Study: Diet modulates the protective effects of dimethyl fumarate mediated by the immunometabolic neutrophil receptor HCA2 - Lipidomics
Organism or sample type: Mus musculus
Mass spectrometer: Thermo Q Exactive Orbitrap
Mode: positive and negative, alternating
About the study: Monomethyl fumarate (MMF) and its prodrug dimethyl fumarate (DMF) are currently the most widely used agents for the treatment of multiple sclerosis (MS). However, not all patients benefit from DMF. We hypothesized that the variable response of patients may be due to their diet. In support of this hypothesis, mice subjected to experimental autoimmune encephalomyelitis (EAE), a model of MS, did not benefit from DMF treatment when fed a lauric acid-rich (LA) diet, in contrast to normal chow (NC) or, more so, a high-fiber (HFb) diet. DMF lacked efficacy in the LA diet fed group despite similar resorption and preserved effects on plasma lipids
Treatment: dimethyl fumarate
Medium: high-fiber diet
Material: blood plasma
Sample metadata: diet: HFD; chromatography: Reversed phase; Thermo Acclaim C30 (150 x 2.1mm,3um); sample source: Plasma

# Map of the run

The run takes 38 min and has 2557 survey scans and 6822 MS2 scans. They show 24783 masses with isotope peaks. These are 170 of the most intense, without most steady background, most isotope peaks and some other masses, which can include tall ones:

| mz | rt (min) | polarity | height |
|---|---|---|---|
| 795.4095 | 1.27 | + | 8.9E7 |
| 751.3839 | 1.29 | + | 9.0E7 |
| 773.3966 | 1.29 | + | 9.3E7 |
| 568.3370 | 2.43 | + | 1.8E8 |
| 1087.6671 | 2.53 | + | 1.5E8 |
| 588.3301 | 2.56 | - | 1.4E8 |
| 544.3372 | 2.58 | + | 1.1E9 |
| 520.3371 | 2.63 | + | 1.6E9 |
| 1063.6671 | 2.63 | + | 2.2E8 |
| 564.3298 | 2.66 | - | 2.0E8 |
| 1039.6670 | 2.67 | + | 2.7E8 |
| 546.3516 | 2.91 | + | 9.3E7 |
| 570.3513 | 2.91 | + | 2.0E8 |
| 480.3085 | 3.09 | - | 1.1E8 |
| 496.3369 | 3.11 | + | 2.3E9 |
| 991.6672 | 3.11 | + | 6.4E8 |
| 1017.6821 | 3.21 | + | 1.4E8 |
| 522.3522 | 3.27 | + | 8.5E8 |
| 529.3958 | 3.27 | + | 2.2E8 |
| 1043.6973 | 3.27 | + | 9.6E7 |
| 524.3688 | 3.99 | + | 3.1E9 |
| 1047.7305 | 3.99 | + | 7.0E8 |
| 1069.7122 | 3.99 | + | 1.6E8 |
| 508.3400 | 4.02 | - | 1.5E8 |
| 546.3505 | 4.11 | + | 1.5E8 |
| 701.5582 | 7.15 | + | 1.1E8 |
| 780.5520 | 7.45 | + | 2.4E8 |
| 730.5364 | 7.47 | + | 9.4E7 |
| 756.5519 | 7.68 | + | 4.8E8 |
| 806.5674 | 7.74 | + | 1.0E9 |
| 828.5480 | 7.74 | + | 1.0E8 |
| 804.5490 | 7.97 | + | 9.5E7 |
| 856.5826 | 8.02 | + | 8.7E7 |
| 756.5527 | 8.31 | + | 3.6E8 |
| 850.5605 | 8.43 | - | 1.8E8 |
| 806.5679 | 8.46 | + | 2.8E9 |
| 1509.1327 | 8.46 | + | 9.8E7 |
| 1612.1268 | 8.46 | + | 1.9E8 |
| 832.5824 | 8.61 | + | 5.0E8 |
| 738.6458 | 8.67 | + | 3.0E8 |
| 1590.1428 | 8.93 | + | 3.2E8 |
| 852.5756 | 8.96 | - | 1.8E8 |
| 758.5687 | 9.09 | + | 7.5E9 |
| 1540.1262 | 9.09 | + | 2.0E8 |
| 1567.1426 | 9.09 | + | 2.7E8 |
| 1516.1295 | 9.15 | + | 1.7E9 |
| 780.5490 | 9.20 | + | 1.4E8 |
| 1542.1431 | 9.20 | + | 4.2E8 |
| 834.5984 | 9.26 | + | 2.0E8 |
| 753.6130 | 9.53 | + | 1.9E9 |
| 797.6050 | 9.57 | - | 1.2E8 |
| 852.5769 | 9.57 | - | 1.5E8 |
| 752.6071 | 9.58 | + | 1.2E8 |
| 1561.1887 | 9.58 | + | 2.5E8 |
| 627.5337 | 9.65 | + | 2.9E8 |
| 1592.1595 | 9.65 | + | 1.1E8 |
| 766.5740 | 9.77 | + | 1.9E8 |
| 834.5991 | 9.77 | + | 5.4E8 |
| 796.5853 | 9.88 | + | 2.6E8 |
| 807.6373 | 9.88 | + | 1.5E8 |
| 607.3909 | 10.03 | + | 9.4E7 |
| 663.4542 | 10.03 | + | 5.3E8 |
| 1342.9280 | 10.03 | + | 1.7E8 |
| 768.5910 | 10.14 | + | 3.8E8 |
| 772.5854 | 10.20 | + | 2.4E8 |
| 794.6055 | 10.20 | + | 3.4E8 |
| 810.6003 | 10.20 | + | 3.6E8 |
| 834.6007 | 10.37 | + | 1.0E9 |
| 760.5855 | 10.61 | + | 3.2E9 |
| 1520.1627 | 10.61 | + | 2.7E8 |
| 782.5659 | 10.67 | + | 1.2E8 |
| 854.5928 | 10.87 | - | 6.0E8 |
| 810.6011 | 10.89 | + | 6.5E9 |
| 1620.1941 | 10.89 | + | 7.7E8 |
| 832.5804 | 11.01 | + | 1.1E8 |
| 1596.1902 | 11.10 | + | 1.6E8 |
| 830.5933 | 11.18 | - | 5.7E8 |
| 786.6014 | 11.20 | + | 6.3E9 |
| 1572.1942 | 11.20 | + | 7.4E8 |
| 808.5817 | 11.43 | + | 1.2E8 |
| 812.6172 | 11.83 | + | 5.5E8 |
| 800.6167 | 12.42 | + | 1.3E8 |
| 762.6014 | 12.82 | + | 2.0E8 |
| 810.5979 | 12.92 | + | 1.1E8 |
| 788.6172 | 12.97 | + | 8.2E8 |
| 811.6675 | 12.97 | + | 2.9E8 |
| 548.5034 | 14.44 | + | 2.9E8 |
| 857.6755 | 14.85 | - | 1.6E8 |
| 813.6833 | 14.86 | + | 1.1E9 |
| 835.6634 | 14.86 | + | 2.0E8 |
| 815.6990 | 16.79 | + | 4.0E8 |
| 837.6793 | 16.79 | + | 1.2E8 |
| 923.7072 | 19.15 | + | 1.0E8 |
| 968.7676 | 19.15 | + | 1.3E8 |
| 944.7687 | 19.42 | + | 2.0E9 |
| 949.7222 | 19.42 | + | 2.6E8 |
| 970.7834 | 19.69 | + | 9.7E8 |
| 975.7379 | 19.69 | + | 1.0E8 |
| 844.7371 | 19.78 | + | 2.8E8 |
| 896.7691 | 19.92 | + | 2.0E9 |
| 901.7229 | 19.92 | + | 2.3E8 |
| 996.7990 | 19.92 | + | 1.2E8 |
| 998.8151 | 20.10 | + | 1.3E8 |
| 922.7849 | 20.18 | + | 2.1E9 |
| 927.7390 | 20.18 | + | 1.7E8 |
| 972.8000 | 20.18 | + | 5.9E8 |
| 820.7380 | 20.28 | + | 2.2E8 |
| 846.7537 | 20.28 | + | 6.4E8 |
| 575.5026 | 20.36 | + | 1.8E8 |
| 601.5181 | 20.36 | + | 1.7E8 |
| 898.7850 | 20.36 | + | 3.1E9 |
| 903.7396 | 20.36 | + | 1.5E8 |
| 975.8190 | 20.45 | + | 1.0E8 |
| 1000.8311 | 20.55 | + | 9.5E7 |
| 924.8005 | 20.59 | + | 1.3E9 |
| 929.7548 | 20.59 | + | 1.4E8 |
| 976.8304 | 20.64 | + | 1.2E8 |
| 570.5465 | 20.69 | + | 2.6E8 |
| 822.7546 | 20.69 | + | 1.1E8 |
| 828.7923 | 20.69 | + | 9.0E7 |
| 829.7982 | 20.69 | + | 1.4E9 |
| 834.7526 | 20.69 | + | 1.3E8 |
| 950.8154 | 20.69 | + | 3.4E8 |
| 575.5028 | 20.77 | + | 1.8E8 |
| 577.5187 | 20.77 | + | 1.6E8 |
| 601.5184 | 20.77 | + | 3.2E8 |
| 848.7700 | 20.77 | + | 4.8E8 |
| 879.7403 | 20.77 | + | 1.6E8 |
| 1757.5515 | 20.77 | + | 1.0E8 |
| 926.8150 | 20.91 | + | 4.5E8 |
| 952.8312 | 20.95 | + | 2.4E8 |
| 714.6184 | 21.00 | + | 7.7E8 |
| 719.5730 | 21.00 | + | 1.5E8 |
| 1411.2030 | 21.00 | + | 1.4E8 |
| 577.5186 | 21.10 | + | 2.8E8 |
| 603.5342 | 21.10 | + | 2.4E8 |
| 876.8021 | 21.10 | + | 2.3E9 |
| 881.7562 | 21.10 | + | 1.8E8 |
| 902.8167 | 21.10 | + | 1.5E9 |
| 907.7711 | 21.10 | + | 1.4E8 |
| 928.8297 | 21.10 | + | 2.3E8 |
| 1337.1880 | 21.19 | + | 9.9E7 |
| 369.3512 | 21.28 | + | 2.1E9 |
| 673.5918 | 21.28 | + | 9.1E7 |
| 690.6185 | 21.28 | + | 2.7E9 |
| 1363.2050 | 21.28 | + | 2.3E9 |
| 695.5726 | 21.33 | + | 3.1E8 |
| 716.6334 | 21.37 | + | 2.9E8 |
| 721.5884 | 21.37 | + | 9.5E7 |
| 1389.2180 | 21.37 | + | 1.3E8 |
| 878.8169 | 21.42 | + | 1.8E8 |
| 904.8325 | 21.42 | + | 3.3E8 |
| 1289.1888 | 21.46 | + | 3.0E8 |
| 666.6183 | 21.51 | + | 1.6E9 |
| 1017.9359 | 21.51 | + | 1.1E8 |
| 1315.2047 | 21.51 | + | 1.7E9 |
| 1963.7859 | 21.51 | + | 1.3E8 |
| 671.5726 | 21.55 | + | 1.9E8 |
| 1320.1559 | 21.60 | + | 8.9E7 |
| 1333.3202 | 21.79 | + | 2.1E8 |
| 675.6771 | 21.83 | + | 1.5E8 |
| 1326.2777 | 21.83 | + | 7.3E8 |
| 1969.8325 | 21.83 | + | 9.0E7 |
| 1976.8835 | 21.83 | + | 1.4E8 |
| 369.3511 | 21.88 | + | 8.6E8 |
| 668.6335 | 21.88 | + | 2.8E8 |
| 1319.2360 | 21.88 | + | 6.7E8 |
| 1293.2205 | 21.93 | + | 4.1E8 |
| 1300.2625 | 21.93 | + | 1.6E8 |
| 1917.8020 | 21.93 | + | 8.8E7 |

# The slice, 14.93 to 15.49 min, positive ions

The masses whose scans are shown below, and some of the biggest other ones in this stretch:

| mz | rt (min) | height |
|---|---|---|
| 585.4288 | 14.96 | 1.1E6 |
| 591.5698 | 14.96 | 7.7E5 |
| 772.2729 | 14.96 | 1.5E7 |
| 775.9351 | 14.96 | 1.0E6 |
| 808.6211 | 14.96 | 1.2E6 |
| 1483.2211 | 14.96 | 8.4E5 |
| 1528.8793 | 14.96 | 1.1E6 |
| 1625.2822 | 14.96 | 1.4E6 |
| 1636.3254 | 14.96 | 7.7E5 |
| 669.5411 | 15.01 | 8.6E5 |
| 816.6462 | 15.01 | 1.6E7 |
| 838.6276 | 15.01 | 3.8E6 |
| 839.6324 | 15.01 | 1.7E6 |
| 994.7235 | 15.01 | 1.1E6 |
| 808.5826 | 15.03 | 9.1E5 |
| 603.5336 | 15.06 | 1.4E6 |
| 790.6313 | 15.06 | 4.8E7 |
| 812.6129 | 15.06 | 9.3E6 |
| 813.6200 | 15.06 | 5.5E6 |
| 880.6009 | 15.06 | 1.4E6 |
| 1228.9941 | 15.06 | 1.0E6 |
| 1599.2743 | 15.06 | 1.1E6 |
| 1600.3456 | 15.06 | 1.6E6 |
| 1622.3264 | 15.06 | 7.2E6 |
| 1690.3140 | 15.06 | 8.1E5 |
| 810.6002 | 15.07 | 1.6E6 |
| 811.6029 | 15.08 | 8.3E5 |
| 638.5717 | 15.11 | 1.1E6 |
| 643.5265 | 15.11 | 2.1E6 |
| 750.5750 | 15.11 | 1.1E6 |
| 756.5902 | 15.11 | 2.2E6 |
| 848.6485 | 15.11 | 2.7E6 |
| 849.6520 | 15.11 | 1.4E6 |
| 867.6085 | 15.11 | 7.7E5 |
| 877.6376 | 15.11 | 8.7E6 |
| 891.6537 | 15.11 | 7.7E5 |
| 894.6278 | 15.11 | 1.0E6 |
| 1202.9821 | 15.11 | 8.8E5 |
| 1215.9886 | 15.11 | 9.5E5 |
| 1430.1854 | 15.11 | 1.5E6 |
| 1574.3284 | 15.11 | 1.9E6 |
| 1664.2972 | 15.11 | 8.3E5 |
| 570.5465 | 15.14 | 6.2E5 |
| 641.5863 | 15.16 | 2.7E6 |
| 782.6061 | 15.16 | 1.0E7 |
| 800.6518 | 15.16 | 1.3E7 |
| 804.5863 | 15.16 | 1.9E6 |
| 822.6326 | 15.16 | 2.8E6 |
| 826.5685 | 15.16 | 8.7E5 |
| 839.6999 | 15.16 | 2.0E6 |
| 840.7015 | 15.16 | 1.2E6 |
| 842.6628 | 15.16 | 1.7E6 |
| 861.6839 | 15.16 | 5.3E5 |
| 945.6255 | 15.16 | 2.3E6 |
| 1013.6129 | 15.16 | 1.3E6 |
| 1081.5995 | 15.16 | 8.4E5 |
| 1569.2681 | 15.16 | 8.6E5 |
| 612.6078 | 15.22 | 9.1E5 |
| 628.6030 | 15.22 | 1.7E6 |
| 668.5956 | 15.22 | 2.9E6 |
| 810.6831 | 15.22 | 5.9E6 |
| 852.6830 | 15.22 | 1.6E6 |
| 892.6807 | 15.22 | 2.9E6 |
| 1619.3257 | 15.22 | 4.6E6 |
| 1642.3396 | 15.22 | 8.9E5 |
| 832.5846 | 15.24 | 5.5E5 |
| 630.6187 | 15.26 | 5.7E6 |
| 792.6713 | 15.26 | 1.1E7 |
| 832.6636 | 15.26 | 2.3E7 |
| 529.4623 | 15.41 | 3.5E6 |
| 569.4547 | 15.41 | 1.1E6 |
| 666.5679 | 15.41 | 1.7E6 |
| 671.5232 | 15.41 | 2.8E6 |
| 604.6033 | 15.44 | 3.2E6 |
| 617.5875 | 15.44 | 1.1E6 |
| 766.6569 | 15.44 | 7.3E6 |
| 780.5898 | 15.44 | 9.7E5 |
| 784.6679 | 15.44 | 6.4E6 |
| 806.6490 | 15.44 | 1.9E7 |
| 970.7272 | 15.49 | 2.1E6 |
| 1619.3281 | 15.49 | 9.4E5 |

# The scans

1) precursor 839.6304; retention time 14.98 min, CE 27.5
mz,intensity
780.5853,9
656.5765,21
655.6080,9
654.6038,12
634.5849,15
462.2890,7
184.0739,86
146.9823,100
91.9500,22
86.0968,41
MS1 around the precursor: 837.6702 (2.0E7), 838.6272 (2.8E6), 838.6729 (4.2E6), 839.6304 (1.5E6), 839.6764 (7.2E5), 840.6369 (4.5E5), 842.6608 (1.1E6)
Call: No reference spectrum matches. No confident formula. Low-mass fragments fit 86.0968 C5H12N+.

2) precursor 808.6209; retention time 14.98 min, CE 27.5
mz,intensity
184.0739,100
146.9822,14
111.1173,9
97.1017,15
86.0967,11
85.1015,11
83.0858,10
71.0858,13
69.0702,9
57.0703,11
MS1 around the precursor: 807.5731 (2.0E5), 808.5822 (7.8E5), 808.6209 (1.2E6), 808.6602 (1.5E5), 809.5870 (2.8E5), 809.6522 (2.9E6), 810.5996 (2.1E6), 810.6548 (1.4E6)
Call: Tentative composition C47H87NO7P+.
Peaks:
- 57.0703 = C4H9+
- 69.0702 = C5H9+
- 71.0858 = C5H11+
- 83.0858 = C6H11+
- 85.1015 = C6H13+
- 86.0967 = C5H12N+
- 97.1017 = C7H13+
- 111.1173 = C8H15+
- 184.0739 = C5H15NO4P+

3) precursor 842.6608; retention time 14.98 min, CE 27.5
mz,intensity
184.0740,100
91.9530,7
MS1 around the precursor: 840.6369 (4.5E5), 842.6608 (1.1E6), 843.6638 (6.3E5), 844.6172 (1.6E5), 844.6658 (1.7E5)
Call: PC 40:2, C48H92NO8P, [M+H]+; phosphatidylcholine by its class-specific fragments.
Peaks:
- 184.0740 = C5H15NO4P+

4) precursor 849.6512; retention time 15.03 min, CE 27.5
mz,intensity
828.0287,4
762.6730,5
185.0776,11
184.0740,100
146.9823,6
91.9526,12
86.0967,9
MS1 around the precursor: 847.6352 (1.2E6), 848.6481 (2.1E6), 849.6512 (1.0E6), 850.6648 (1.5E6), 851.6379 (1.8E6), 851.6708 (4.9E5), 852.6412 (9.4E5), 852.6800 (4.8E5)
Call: Probably PC O-42:6, C50H90NO7P, as [M+H]+. The selected precursor is its M+1 isotope peak.

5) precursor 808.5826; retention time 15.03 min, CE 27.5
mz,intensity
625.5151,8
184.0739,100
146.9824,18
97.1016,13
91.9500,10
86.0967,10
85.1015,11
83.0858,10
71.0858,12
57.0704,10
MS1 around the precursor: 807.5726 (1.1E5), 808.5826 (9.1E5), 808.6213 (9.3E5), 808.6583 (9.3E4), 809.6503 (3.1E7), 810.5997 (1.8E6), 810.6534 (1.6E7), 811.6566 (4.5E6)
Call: Lipid PC 38:5 (C46H82NO8P, [M+H]+); chains and positions are not fixed.
Peaks:
- 57.0704 = C4H9+
- 71.0858 = C5H11+
- 83.0858 = C6H11+
- 85.1015 = C6H13+
- 86.0967 = C5H12N+
- 97.1016 = C7H13+
- 184.0739 = C5H15NO4P+

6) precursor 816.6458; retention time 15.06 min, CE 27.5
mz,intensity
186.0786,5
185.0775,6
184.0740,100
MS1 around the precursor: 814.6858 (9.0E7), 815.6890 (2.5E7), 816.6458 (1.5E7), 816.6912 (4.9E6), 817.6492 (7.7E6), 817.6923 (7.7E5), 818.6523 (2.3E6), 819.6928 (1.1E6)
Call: Lipid: PC 38:1 (C46H90NO8P, [M+H]+).
Peaks:
- 184.0740 = C5H15NO4P+

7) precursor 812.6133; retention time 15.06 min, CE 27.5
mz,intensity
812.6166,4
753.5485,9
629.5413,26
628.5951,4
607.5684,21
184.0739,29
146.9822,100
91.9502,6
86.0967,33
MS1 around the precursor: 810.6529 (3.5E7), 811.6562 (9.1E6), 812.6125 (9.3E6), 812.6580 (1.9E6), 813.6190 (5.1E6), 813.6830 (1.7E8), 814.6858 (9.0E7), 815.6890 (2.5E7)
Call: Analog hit: PC 34:1 | [M+Na]+ | delta +30.0470 | +C2H6. That gives C44H88NO8P ([M+Na]+). The formula is firmer than the structure.
Peaks:
- 86.0967 = C5H12N+
- 146.9822 = C2H5NaO4P+
- 812.6166 = precursor

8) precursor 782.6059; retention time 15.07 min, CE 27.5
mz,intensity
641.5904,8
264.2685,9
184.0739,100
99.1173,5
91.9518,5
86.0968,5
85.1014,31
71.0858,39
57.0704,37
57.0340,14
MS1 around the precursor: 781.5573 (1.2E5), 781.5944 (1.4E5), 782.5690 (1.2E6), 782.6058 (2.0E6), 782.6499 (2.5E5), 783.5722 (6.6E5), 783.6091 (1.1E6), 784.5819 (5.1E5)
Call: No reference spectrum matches. No confident formula. Low-mass fragments fit 99.1173 C7H15+, 85.1014 C6H13+, 71.0858 C5H11+, 57.0704 C4H9+, 57.0340 C3H5O+.

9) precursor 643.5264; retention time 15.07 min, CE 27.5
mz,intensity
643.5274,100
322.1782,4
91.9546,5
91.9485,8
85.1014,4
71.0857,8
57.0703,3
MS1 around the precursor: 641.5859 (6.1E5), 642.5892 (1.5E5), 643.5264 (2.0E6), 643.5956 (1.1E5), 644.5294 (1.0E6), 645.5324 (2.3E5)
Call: Tentative composition C39H72NaO5+. This ion alone may not settle the call.

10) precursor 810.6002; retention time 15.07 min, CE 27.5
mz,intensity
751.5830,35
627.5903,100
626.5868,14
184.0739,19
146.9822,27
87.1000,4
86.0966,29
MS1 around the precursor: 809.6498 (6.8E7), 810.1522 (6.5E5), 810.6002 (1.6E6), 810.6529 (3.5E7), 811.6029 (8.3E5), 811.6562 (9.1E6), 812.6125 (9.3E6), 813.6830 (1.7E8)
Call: Ion C46H85NO8P+, likely [M+H]+ of C46H84NO8P; structure open. Class: Glycerophospholipids. The spectrum may be mixed.
Peaks:
- 86.0966 = C5H12N+
- 184.0739 = C5H15NO4P+
- 626.5868 = C42H76NO2+

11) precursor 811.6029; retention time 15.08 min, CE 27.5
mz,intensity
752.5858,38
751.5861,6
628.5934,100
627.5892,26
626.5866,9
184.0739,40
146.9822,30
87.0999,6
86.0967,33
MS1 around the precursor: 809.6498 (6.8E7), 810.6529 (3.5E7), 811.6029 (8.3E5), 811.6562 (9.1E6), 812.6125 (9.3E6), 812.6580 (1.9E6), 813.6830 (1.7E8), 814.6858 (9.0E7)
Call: Probably PC 38:4, C46H84NO8P, as [M+H]+. The selected precursor is its M+1 isotope peak. The spectrum may be mixed.

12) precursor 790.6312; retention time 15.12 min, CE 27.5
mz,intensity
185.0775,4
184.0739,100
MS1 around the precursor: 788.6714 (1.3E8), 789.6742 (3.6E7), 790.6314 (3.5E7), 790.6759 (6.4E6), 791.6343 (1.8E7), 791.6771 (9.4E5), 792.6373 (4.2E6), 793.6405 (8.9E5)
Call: Elutes with scan 7, and the two masses fit one molecule, C44H88NO8P, as [M+Na]+ there and [M+H]+ here. Level 3: PC 36:0 | C44H88NO8P | [M+H]+.
Peaks:
- 184.0739 = C5H15NO4P+

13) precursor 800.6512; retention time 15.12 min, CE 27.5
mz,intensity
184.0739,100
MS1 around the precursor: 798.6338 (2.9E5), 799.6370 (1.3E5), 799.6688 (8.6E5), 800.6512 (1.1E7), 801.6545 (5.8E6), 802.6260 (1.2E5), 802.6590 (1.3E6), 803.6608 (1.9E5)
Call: Probably PC O-38:2, C46H90NO7P, as [M+H]+.
Peaks:
- 184.0739 = C5H15NO4P+

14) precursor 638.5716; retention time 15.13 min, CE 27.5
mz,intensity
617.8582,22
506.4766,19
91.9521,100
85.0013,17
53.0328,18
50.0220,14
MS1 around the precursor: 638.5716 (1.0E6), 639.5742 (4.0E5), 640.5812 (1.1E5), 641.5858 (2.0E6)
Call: Tentative composition C39H76NO5+. This scan alone may not settle the call. Much of the strong signal is not assigned to this ion.

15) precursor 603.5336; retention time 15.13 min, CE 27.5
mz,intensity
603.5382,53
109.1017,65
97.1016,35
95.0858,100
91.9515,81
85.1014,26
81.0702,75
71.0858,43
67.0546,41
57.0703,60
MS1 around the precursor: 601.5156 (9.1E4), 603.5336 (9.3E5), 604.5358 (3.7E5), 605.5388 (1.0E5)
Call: Ion C39H71O4+, likely [M+H-H2O]+ of C39H72O5; structure open.
Peaks:
- 57.0703 = C4H9+
- 67.0546 = C5H7+
- 71.0858 = C5H11+
- 81.0702 = C6H9+
- 85.1014 = C6H13+
- 95.0858 = C7H11+
- 97.1016 = C7H13+
- 109.1017 = C8H13+
- 603.5382 = precursor

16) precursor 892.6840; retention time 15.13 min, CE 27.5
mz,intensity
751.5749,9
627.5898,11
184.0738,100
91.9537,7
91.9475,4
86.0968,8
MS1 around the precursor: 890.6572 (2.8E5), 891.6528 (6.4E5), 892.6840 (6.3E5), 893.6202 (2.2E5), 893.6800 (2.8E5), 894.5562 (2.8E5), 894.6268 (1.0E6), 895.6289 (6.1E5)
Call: Tentatively the lipid PC 44:5 (C52H94NO8P, [M+H]+).
Peaks:
- 86.0968 = C5H12N+
- 184.0738 = C5H15NO4P+

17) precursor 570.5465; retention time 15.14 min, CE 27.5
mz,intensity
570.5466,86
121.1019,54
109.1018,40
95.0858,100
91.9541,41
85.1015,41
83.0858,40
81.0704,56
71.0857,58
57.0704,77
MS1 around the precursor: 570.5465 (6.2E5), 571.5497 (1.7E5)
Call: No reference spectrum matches. Ranked ion formulas (unconfirmed): C35H72NO4+ 0.76. If C35H72NO4+: assigned product ions: 121.1019 C9H13+, 109.1018 C8H13+, 95.0858 C7H11+, 85.1015 C6H13+, 83.0858 C6H11+, 81.0704 C6H9+, 71.0857 C5H11+, 57.0704 C4H9+.

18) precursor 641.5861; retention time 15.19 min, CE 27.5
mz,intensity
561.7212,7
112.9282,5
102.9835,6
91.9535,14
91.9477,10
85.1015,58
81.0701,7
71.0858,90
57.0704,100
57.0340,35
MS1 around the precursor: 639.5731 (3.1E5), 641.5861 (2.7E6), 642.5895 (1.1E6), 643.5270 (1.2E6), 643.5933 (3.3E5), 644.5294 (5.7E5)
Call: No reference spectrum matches. Ranked ion formulas (unconfirmed): C43H77O3+ 0.85. If right, neutral C43H76O3, [M+H]+. If C43H77O3+: fragments: 85.1015 C6H13+, 81.0701 C6H9+, 71.0858 C5H11+, 57.0704 C4H9+, 57.0340 C3H5O+.

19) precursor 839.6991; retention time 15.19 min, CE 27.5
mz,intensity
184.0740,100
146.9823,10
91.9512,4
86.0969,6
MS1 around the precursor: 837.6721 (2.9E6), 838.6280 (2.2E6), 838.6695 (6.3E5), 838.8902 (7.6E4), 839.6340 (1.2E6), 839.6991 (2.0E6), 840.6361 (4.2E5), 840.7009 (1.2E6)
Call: Ion C49H96N2O6P+, likely [M+H]+ of C49H95N2O6P; structure open.
Peaks:
- 86.0969 = C5H12N+
- 184.0740 = C5H15NO4P+

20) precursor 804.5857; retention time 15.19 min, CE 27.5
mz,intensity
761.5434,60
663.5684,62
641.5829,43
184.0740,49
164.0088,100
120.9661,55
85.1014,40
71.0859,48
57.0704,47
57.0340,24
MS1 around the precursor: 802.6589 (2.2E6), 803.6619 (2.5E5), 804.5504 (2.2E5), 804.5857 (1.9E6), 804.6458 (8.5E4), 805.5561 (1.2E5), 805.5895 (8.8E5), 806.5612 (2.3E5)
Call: Tentative composition C45H84NNaO7P+. Class: Glycerophospholipids.
Peaks:
- 57.0340 = C3H5O+
- 57.0704 = C4H9+
- 71.0859 = C5H11+
- 85.1014 = C6H13+
- 164.0088 = C2H8NNaO4P+
- 663.5684 = C43H76NaO3+
- 761.5434 = C43H79NaO7P+ (loss of C2H5N)

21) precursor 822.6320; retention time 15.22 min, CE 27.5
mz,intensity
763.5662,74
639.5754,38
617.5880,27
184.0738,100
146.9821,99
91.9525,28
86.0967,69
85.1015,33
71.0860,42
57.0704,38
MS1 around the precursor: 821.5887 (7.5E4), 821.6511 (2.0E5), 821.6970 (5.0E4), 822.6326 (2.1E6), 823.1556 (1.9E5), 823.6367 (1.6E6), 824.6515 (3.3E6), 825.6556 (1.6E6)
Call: Elutes with scan 13, and together they fit one molecule, C46H90NO7P, as [M+H]+ there and [M+Na]+ here. The ion is then C46H90NNaO7P+.
Peaks:
- 57.0704 = C4H9+
- 71.0860 = C5H11+
- 85.1015 = C6H13+
- 86.0967 = C5H12N+
- 146.9821 = C2H5NaO4P+
- 763.5662 = C43H81NaO7P+ (loss of C3H9N)

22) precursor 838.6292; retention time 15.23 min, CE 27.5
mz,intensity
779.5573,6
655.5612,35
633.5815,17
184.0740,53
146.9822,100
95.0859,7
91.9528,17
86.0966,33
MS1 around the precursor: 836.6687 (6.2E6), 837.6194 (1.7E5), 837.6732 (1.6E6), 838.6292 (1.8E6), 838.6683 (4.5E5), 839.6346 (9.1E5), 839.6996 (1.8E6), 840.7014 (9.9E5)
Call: Lipid PC 38:1 (C46H90NO8P, [M+Na]+); chains and positions are not fixed. This ion alone may not settle the call.
Peaks:
- 86.0966 = C5H12N+
- 95.0859 = C7H11+
- 146.9822 = C2H5NaO4P+
- 779.5573 = C43H81NaO8P+ (loss of C3H9N)

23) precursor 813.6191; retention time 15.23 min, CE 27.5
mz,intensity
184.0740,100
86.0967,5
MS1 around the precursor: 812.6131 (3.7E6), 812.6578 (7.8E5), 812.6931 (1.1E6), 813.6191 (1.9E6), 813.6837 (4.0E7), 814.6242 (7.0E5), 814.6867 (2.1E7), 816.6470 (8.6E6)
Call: Probably PC 38:3, C46H86NO8P, as [M+H]+. The selected precursor is its M+1 isotope peak. The spectrum may be mixed.

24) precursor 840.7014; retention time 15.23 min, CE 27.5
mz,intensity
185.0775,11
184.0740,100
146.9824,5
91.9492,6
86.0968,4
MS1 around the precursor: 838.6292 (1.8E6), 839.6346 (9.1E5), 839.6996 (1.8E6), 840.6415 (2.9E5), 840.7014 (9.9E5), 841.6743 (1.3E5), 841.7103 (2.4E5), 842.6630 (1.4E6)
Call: Probably SM 44:3;O2, C49H95N2O6P, as [M+H]+. The selected precursor is its M+1 isotope peak.

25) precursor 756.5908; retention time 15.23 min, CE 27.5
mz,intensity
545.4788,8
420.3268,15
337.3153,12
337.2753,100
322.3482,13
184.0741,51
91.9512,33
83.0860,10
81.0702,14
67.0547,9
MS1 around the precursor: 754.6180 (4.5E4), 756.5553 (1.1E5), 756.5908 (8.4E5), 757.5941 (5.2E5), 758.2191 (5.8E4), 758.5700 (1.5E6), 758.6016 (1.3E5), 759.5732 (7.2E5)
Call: Composition C43H83NO7P+; not identified further. Class: Glycerophospholipids.
Peaks:
- 67.0547 = C5H7+
- 81.0702 = C6H9+
- 83.0860 = C6H11+
- 184.0741 = C5H15NO4P+
- 322.3482 = C22H44N+
- 337.2753 = C21H37O3+
- 420.3268 = C22H47NO4P+

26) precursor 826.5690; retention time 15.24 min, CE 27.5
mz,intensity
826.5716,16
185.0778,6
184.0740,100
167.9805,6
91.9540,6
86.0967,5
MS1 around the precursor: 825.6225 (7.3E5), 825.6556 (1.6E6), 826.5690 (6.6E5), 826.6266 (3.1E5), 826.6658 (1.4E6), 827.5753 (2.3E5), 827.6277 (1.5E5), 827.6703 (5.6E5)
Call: Elutes with scan 20, and the two masses fit one molecule, C45H84NO7P, as [M+Na]+ there and [M+2Na-H]+ here. From this scan alone: Probably PC 36:1, C44H86NO8P, as [M+K]+. This ion alone may not settle the call. The spectrum may be mixed.
Peaks:
- 86.0967 = C5H12N+
- 826.5716 = precursor

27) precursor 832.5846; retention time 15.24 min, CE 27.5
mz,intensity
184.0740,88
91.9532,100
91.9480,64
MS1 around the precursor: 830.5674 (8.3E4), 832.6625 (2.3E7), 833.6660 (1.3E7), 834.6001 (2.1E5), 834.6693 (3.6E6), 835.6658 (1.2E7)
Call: Tentative composition C48H83NO8P+. The spectrum may be mixed.

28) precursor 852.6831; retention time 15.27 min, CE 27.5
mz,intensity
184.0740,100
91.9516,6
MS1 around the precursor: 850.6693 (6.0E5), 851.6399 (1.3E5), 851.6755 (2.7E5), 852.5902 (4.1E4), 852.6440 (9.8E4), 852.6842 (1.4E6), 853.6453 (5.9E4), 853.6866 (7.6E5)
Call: [M+H]+ of PC O-42:4, C50H94NO7P (rule-based lipid annotation).
Peaks:
- 184.0740 = C5H15NO4P+

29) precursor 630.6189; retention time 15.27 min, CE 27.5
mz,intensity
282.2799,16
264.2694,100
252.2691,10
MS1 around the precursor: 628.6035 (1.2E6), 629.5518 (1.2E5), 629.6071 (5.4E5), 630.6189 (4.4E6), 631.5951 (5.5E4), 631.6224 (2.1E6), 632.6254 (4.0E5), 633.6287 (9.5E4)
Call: Fragments are those of a ceramide. Mass fits Cer 18:1;O2/24:1, C42H81NO3, as [M+H-H2O]+.
Peaks:
- 252.2691 = C17H34N+
- 264.2694 = C18H34N+
- 282.2799 = C18H36NO+

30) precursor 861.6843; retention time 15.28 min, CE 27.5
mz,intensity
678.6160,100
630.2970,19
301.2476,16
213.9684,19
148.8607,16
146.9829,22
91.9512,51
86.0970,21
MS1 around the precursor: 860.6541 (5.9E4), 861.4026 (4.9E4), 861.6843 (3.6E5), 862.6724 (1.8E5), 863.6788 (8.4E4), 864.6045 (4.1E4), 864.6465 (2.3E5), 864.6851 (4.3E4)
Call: Appears at about the same time as scan 19, and together they fit one molecule, C49H95N2O6P, as [M+H]+ there and [M+Na]+ here. Tentatively the lipid SM 44:3;O2 (C49H95N2O6P, [M+Na]+). This ion alone may not settle the call.
Peaks:
- 86.0970 = C5H12N+
- 146.9829 = C2H5NaO4P+
- 301.2476 = C16H33N2O3+

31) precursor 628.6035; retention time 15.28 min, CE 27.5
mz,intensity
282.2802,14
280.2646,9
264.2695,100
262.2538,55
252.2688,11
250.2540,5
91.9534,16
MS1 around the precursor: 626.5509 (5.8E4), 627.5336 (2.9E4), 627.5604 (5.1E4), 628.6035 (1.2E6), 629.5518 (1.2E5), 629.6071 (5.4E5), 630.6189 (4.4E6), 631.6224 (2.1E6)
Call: Lipid: Cer 42:3;O2 (C42H79NO3, [M+H-H2O]+). Only the total of carbons and double bonds is known.
Peaks:
- 250.2540 = C17H32N+
- 252.2688 = C17H34N+
- 262.2538 = C18H32N+
- 264.2695 = C18H34N+
- 280.2646 = C18H34NO+
- 282.2802 = C18H36NO+

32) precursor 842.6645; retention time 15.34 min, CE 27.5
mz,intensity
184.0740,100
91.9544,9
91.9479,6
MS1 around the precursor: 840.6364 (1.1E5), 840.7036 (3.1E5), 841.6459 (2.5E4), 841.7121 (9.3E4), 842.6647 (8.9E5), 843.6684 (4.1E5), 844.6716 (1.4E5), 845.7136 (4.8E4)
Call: phosphatidylcholine; PC 40:2; C48H92NO8P; [M+H]+.
Peaks:
- 184.0740 = C5H15NO4P+

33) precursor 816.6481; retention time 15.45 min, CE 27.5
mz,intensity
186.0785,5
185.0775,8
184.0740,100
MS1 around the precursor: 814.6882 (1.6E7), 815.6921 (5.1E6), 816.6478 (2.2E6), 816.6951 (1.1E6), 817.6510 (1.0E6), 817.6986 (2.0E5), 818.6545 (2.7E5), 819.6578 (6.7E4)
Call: Level 3: PC 38:1 | C46H90NO8P | [M+H]+.
Peaks:
- 184.0740 = C5H15NO4P+

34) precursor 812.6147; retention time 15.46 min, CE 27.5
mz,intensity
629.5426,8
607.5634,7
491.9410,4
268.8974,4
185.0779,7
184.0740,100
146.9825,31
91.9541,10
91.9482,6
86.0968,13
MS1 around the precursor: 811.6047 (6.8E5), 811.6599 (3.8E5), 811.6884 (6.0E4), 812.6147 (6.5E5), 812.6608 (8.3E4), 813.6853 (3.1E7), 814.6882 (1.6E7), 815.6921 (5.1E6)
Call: This mass peaks at the same time as that of scan 12, and the two masses fit one molecule, C44H88NO8P, as [M+H]+ there and [M+Na]+ here. From this scan alone: Ion C46H87NO8P+, likely [M+H]+ of C46H86NO8P; structure open. Class: Glycerophospholipids.
Peaks:
- 86.0968 = C5H12N+
- 184.0740 = C5H15NO4P+

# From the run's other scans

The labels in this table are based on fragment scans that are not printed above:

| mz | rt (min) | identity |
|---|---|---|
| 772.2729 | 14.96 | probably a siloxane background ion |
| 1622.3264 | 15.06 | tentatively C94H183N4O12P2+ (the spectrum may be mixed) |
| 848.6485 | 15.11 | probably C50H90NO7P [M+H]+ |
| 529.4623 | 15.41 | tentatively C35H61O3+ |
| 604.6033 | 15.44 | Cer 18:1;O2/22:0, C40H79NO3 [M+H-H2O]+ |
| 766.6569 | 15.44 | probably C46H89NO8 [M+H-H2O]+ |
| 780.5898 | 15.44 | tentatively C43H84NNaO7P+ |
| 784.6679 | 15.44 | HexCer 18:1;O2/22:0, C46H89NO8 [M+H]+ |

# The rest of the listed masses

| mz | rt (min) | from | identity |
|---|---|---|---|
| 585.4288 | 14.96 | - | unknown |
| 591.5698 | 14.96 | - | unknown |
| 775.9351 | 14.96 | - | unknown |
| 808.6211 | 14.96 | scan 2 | tentatively C47H87NO7P+ |
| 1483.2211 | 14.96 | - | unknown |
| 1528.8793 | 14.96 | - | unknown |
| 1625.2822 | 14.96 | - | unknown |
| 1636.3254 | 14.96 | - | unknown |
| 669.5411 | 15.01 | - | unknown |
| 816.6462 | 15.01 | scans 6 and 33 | PC 38:1, C46H90NO8P [M+H]+ |
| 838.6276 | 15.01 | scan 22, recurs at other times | likely PC 38:1, C46H90NO8P [M+Na]+ (perhaps background, or a peak's tail) |
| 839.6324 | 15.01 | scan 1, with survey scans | probably an isotope peak of 838.6276 |
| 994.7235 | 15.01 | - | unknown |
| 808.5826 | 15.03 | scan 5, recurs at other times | PC 38:5, C46H82NO8P [M+H]+ (perhaps background, or a peak's tail) |
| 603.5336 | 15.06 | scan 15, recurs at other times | probably C39H72O5 [M+H-H2O]+ (perhaps background, or a peak's tail) |
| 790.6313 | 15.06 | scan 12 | PC 36:0, C44H88NO8P [M+H]+ |
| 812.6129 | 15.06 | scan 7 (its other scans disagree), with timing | probably [M+Na]+ of the molecule that gives 790.6313 (PC 36:0) |
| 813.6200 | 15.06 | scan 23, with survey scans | probably an isotope peak of 812.6129 |
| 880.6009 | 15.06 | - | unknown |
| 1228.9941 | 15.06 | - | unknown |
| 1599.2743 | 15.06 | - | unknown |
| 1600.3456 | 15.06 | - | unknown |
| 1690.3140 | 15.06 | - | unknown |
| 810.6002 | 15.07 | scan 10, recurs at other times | probably C46H84NO8P [M+H]+ (the spectrum may be mixed) (perhaps background, or a peak's tail) |
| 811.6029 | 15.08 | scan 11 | perhaps an isotope peak of C46H85NO8P+ |
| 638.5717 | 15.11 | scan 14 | tentatively C39H76NO5+ (the spectrum may be mixed) |
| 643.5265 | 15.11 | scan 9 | tentatively C39H72NaO5+ |
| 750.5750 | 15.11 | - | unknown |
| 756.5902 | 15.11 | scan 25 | C43H83NO7P+ |
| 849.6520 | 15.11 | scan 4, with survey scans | probably an isotope peak of 848.6485 |
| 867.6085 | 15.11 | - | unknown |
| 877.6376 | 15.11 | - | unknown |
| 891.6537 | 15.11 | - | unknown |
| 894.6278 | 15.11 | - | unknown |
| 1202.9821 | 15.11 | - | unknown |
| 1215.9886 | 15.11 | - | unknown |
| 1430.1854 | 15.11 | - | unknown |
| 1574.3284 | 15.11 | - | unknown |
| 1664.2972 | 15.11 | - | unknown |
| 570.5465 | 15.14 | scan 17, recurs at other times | unknown (perhaps background, or a peak's tail) |
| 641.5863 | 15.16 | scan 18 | unknown |
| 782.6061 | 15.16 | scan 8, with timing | probably [M+H]+ of the molecule that gives 804.5863 (tentatively C45H84NO7P) |
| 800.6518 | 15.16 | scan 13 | likely PC O-38:2, C46H90NO7P [M+H]+ |
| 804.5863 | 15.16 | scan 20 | tentatively C45H84NNaO7P+, which with 782.6061 fits [M+Na]+ of C45H84NO7P |
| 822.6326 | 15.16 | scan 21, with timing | probably [M+Na]+ of the molecule that gives 800.6518 (likely PC O-38:2) |
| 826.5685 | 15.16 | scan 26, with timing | likely PC 36:1, C44H86NO8P [M+K]+ (the spectrum may be mixed), though it may just be [M+2Na-H]+ of the molecule that gives 804.5863 (tentatively C45H84NO7P) |
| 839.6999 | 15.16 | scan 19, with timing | probably [M+H]+ of the molecule that gives 861.6839 (tentatively SM 44:3;O2) |
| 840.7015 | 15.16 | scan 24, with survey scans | probably an isotope peak of 839.6999 |
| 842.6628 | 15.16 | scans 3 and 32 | PC 40:2, C48H92NO8P [M+H]+ |
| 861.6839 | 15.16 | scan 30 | tentatively SM 44:3;O2, C49H95N2O6P [M+Na]+ |
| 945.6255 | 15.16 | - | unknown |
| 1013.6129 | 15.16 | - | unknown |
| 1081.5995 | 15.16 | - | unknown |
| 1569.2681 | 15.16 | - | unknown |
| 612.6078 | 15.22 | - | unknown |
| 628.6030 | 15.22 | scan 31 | Cer 42:3;O2, C42H79NO3 [M+H-H2O]+ |
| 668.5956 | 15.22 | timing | probably [M+Na]+ of the molecule that gives 628.6030 (Cer 42:3;O2) |
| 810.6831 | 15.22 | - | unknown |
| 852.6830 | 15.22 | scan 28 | PC O-42:4, C50H94NO7P [M+H]+ |
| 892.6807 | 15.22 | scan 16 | tentatively PC 44:5, C52H94NO8P [M+H]+ |
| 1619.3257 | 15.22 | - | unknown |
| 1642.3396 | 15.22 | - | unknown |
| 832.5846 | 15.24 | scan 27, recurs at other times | tentatively C48H83NO8P+ (the spectrum may be mixed) (perhaps background, or a peak's tail) |
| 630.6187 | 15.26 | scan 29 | Cer 18:1;O2/24:1, C42H81NO3 [M+H-H2O]+ |
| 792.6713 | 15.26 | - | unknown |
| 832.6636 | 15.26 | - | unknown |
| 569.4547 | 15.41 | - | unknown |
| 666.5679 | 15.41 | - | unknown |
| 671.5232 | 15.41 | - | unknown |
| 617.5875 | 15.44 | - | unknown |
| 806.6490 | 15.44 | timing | probably [M+Na]+ of the molecule that gives 784.6679 (HexCer 18:1;O2/22:0) |
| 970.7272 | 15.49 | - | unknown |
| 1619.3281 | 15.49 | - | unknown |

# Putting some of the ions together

- At 15.06 min, 2 masses probably come from one molecule, PC 36:0 (C44H88NO8P): 790.6313 [M+H]+ and 812.6129 [M+Na]+.
- At 15.16 min, 2 masses probably come from one molecule, likely PC O-38:2 (C46H90NO7P): 800.6518 [M+H]+ and 822.6326 [M+Na]+.
- At 15.16 min, 2 masses probably come from one molecule, tentatively SM 44:3;O2 (C49H95N2O6P): 861.6839 [M+Na]+ and 839.6999 [M+H]+.
- At 15.16 min, 2 masses probably come from one molecule, C45H84NO7P: 804.5863 [M+Na]+ and 782.6061 [M+H]+.
- At 15.22 min, 2 masses probably come from one molecule, Cer 42:3;O2 (C42H79NO3): 628.6030 [M+H-H2O]+ and 668.5956 [M+Na]+.
- At 15.44 min, 2 masses probably come from one molecule, HexCer 18:1;O2/22:0 (C46H89NO8): 784.6679 [M+H]+ and 806.6490 [M+Na]+.